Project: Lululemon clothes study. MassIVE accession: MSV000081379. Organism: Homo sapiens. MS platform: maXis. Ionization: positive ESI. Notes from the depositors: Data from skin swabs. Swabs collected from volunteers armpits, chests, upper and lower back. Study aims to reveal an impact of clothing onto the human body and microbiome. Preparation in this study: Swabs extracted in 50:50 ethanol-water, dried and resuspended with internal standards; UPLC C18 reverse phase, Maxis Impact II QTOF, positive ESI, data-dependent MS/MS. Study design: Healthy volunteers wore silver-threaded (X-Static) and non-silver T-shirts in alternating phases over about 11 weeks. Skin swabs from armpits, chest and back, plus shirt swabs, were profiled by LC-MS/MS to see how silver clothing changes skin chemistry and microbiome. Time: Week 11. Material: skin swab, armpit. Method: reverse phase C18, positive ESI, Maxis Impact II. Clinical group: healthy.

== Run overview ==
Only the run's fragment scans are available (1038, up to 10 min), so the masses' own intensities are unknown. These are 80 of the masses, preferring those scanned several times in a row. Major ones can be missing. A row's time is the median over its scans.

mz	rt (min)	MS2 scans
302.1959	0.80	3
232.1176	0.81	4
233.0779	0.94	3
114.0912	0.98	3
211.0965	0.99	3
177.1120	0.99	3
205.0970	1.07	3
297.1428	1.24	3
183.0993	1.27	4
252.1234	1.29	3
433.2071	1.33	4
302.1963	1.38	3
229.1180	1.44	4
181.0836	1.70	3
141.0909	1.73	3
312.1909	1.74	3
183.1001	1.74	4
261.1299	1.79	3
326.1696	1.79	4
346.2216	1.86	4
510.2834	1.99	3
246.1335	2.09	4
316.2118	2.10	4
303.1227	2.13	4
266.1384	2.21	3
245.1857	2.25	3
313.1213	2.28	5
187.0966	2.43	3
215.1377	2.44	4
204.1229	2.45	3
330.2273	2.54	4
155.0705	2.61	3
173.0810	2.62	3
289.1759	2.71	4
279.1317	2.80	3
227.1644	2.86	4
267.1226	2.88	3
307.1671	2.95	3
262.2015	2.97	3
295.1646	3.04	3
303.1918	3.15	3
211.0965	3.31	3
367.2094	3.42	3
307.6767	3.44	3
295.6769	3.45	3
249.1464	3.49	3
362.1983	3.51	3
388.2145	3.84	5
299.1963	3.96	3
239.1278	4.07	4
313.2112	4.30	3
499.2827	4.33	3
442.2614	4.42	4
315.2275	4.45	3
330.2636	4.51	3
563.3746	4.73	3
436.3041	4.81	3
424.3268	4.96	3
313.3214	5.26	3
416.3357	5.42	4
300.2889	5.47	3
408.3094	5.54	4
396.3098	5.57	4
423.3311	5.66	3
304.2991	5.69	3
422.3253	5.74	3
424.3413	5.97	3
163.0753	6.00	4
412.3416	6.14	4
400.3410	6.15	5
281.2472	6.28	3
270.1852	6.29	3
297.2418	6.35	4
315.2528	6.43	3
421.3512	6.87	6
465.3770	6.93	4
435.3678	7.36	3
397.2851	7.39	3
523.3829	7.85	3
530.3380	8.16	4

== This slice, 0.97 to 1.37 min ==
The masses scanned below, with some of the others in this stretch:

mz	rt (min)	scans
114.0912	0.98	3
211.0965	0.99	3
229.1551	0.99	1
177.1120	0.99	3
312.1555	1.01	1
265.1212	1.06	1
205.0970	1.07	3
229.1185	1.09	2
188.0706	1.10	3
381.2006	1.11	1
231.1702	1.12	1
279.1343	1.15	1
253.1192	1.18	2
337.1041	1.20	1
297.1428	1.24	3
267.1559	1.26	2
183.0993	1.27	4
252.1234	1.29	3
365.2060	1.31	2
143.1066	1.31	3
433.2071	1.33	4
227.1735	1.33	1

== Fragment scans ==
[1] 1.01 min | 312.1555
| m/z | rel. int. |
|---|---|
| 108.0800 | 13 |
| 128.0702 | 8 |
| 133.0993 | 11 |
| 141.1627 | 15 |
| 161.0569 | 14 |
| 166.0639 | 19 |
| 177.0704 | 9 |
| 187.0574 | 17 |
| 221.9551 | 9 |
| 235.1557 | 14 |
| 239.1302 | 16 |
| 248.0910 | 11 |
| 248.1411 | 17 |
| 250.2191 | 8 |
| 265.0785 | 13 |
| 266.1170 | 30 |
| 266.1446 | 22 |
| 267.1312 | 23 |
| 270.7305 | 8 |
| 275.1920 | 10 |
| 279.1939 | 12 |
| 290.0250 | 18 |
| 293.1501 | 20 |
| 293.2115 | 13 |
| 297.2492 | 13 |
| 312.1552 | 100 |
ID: Losses from the precursor: CH2O2 + H2O to 248.1411. By mass alone: 141.1627 C10H21+. No formula scored well. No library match.

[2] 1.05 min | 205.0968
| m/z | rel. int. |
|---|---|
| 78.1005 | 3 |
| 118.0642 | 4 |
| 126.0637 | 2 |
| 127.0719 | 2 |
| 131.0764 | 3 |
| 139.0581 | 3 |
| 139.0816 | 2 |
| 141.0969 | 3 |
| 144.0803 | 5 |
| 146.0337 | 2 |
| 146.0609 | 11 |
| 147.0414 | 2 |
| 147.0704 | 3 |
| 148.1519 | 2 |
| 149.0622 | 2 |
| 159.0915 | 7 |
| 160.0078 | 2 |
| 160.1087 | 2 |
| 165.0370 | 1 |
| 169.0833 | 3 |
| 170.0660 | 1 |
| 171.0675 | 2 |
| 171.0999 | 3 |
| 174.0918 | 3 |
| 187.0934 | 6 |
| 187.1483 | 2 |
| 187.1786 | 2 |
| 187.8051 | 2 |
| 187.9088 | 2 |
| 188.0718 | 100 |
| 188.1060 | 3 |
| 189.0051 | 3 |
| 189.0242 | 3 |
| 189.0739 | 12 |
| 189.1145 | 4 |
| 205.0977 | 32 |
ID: Losses from the precursor: NH3 to 188.0718. [M+H]+ of C11H12N2O2, probably Tryptophan, NC(Cc1c[nH]c2ccccc12)C(=O)O. Estimated probability 0.79. Class: Indoles and derivatives. A better scan would help confirm this.
Ranked candidates for C11H12N2O2 [M+H]+: 0.79 Tryptophan, NC(Cc1c[nH]c2ccccc12)C(=O)O; 0.21 none of these

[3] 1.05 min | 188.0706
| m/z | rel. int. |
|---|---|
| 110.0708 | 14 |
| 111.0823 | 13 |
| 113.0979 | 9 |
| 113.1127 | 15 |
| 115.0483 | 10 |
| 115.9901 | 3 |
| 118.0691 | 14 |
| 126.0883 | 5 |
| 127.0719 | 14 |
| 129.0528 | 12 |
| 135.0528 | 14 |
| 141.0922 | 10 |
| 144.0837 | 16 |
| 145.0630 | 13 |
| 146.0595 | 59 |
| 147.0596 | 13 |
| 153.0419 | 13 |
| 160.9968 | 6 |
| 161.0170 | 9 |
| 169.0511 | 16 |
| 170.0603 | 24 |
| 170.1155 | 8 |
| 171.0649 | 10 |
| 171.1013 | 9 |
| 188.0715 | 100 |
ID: Comes out with scan 2, and together they fit one molecule, C11H12N2O2, as [M+H]+ there and [M+H-NH3]+ here. The ion is then C11H10NO2+.

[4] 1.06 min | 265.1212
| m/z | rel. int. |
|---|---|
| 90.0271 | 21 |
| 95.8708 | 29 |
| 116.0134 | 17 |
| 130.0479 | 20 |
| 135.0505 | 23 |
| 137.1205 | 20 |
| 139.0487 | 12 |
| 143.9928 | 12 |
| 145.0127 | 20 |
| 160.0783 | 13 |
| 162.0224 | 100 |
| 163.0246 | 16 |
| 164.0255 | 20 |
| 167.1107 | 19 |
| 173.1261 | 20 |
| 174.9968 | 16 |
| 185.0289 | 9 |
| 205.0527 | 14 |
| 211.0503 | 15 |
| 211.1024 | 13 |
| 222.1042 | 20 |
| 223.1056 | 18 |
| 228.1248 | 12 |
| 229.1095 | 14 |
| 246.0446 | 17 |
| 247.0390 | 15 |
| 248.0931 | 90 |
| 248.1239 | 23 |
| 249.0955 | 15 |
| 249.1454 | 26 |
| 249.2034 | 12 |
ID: Losses from the precursor: NH3 to 248.0931. Candidate ion formulas, none certain: C13H17N2O4+ 0.33. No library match.

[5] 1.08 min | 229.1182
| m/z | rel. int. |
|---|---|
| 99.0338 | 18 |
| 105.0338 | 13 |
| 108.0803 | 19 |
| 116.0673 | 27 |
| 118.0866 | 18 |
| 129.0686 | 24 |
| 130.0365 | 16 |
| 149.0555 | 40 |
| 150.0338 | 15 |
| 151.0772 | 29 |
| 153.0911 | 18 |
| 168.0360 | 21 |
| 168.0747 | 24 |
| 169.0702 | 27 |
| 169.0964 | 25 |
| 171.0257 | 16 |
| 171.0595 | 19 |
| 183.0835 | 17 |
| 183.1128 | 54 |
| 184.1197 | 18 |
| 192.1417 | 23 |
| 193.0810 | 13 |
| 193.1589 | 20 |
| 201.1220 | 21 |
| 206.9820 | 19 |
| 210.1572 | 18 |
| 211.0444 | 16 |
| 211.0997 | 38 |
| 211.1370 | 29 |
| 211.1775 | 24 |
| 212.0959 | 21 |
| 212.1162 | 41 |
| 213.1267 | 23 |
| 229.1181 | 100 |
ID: Losses from the precursor: CO to 201.1220, CH2O2 to 183.1128, C2H4O2 to 169.0964. Best ion formula, uncertain: C10H17N2O4+. A better scan would help confirm this.

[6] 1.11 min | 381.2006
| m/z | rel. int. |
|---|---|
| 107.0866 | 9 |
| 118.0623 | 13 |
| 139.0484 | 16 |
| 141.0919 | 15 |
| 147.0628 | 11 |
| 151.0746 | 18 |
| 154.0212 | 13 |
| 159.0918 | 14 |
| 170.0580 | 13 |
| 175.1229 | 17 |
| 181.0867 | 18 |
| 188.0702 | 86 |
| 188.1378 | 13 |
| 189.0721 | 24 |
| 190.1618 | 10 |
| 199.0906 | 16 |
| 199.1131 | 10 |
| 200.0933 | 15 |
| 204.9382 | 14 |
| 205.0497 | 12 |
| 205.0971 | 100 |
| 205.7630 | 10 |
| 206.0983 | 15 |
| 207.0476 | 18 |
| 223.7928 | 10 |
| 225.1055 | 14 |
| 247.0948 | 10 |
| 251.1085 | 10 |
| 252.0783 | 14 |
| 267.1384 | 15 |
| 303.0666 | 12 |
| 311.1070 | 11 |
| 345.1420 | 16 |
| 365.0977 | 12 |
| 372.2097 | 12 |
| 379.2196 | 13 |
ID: By mass alone: 107.0866 C8H11+. Candidate ion formulas, none certain: C19H29N2O6+ 0.13. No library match.

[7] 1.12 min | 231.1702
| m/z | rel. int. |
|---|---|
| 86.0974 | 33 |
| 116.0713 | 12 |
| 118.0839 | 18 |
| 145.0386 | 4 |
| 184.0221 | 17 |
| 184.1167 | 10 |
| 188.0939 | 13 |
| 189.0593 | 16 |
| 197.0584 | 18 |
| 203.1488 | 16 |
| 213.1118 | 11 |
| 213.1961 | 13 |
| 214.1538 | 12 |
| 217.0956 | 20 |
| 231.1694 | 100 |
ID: Composition C11H23N2O3+; not identified further. A better scan would help confirm this.

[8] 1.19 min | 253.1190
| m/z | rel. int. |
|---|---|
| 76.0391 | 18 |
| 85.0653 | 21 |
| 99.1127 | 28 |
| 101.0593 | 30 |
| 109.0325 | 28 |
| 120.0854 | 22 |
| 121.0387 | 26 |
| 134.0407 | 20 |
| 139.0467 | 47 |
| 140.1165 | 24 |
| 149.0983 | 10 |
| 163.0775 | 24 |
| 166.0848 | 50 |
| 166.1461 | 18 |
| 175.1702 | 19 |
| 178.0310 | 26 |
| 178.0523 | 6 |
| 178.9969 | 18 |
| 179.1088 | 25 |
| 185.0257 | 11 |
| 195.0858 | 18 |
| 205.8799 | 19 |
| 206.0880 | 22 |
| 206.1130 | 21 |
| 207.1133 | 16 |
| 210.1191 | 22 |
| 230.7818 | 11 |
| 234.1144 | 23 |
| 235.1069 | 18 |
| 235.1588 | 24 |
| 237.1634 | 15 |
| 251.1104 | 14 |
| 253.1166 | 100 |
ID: Losses from the precursor: H2O to 235.1069, CH2O2 to 207.1133. By mass alone: 76.0391 C2H6NO2+. No formula scored well. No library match.

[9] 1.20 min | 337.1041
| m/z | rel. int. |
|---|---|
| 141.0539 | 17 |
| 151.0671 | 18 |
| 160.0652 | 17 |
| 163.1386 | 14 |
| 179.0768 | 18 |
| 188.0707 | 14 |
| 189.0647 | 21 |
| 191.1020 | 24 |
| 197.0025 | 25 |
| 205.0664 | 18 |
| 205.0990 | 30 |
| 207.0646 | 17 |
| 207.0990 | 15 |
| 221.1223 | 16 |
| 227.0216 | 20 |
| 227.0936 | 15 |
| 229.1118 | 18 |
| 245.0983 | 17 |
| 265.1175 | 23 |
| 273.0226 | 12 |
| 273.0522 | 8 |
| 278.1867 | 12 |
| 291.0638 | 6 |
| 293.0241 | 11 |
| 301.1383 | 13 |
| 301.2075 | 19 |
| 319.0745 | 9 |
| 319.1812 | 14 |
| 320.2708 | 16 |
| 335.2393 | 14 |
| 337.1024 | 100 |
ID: Losses from the precursor: C2H6O to 291.0638. Best ion formula, uncertain: C18H18NaO5+. Another ion of the same compound would help confirm this.

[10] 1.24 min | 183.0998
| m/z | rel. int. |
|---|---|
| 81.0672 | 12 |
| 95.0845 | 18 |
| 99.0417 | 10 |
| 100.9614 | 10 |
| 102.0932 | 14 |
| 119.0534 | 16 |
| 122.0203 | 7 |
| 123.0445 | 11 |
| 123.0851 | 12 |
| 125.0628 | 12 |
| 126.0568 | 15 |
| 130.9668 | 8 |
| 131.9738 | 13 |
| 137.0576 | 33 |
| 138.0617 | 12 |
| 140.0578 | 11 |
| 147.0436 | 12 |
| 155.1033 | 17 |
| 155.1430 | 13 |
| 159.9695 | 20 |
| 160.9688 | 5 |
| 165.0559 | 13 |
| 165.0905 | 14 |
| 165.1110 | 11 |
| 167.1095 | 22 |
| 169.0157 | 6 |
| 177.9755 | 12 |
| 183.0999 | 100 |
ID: Losses from the precursor: H2O to 165.0905, C2H6O to 137.0576. Best ion formula, uncertain: C10H15O3+. A better scan would help confirm this. Much of the strong signal is not assigned to this ion.

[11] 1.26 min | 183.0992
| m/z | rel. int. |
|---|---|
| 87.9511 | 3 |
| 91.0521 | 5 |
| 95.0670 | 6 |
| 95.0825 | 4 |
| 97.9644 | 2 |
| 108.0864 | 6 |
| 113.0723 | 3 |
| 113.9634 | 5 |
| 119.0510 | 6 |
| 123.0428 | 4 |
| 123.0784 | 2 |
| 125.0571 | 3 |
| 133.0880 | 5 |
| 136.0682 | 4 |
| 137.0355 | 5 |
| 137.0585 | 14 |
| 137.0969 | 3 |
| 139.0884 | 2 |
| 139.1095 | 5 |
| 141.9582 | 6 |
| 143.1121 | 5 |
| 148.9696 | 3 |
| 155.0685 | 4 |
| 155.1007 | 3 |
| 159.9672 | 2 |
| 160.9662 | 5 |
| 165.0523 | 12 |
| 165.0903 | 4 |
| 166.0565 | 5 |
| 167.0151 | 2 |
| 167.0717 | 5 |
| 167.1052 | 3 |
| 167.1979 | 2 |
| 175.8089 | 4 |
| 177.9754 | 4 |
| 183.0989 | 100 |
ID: Losses from the precursor: H2O to 165.0903, C2H4 to 155.0685, CO2 to 139.1095, C2H6O to 137.0585. No formula scored well. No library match.

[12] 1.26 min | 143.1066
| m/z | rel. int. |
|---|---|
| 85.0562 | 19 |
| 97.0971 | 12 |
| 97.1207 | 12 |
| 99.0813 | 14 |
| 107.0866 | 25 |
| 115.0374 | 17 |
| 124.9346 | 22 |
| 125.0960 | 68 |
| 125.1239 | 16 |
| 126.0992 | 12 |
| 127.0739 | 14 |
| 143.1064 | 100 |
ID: Losses from the precursor: H2O to 125.0960, 2 H2O to 107.0866. C8H15O2+; most likely C8H14O2 as [M+H]+. No structure assigned. Estimated probability 0.89.
Ranked candidates for C8H14O2 [M+H]+: 0.11 6-methyl-7,9-dioxabicyclo[4.2.1]nonane, CC12CCCCC(CO1)O2; 0.05 2,3,3a,4,5,6,7,7a-octahydro-1-benzofuran-2-ol, OC1CC2CCCCC2O1; 0.05 4-butyloxolan-2-one, CCCCC1COC(=O)C1; 0.04 gamma-Octanolactone, CCCCC1CCC(=O)O1; 0.75 none of these

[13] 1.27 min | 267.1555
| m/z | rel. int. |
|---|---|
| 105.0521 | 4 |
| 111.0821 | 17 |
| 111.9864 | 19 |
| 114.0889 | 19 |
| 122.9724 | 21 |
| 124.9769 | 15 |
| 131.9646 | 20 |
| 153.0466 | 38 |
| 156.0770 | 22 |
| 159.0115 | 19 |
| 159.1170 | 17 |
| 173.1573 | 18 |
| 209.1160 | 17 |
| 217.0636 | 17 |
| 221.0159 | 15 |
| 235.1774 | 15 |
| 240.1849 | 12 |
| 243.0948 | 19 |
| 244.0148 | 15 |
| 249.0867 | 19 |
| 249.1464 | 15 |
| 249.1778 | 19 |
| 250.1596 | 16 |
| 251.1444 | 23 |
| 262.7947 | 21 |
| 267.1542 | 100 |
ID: Losses from the precursor: H2O to 249.1464. By mass alone: 111.0821 C7H11O+. No formula scored well. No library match.

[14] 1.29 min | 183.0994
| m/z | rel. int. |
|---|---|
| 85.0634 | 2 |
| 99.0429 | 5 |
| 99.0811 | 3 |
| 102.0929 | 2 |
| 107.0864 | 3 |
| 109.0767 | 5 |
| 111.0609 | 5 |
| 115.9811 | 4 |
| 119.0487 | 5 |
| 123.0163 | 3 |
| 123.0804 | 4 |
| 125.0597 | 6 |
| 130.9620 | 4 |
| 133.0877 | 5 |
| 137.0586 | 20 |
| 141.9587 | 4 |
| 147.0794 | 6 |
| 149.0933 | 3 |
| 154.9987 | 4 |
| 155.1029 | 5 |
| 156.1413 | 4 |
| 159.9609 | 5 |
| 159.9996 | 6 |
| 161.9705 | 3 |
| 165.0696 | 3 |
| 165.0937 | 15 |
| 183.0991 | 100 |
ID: Losses from the precursor: 2 H2O to 147.0794, C2H6O to 137.0586. By mass alone: 109.0767 C6H9N2+. No formula scored well. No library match.

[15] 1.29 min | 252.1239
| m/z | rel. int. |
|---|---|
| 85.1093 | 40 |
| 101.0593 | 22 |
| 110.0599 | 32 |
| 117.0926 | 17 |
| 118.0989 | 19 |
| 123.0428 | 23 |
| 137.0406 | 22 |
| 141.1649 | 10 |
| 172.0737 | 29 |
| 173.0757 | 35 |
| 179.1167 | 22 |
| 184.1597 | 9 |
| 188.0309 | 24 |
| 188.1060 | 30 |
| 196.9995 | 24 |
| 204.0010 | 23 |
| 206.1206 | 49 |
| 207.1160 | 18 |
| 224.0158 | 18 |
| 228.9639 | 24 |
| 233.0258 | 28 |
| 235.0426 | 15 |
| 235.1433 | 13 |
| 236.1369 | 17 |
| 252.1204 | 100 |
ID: Losses from the precursor: CH2O2 to 206.1206. By mass alone: 118.0989 C4H12N3O+. No formula scored well. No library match.

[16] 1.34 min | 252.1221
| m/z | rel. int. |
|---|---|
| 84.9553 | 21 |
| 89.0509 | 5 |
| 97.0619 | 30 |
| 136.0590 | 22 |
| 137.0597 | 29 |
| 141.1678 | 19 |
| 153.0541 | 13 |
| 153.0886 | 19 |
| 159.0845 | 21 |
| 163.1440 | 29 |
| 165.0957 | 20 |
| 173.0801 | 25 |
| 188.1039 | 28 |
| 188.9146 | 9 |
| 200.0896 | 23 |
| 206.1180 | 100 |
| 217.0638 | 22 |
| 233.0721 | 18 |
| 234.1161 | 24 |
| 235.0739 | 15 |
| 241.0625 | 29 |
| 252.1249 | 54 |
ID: Losses from the precursor: CH2O2 to 206.1180. Best ion formula, uncertain: C13H18NO4+.

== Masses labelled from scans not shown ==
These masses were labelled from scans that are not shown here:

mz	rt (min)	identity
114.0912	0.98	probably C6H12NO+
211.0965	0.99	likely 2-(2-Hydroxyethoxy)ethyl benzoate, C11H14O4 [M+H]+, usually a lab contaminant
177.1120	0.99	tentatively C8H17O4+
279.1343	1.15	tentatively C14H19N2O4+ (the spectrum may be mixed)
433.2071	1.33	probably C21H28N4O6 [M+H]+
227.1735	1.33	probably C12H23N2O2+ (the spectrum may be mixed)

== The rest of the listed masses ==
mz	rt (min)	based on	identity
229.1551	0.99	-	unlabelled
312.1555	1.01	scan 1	unlabelled
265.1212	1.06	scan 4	unlabelled
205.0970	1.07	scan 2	likely Tryptophan, C11H12N2O2 [M+H]+
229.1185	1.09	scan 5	tentatively C10H17N2O4+
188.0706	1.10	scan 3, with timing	probably [M+H-NH3]+ of the molecule that gives 205.0970 (likely Tryptophan)
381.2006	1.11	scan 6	unlabelled
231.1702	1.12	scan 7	probably C11H23N2O3+
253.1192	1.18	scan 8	unlabelled
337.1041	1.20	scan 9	tentatively C18H18NaO5+
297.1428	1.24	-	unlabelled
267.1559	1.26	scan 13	unlabelled
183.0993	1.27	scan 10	tentatively C10H15O3+ (the spectrum may be mixed)
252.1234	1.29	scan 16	tentatively C13H18NO4+
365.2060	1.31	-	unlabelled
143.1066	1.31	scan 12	probably C8H14O2 [M+H]+

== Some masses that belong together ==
- At 1.07 min, 2 masses probably come from one molecule, likely Tryptophan (C11H12N2O2): 205.0970 [M+H]+ and 188.0706 [M+H-NH3]+.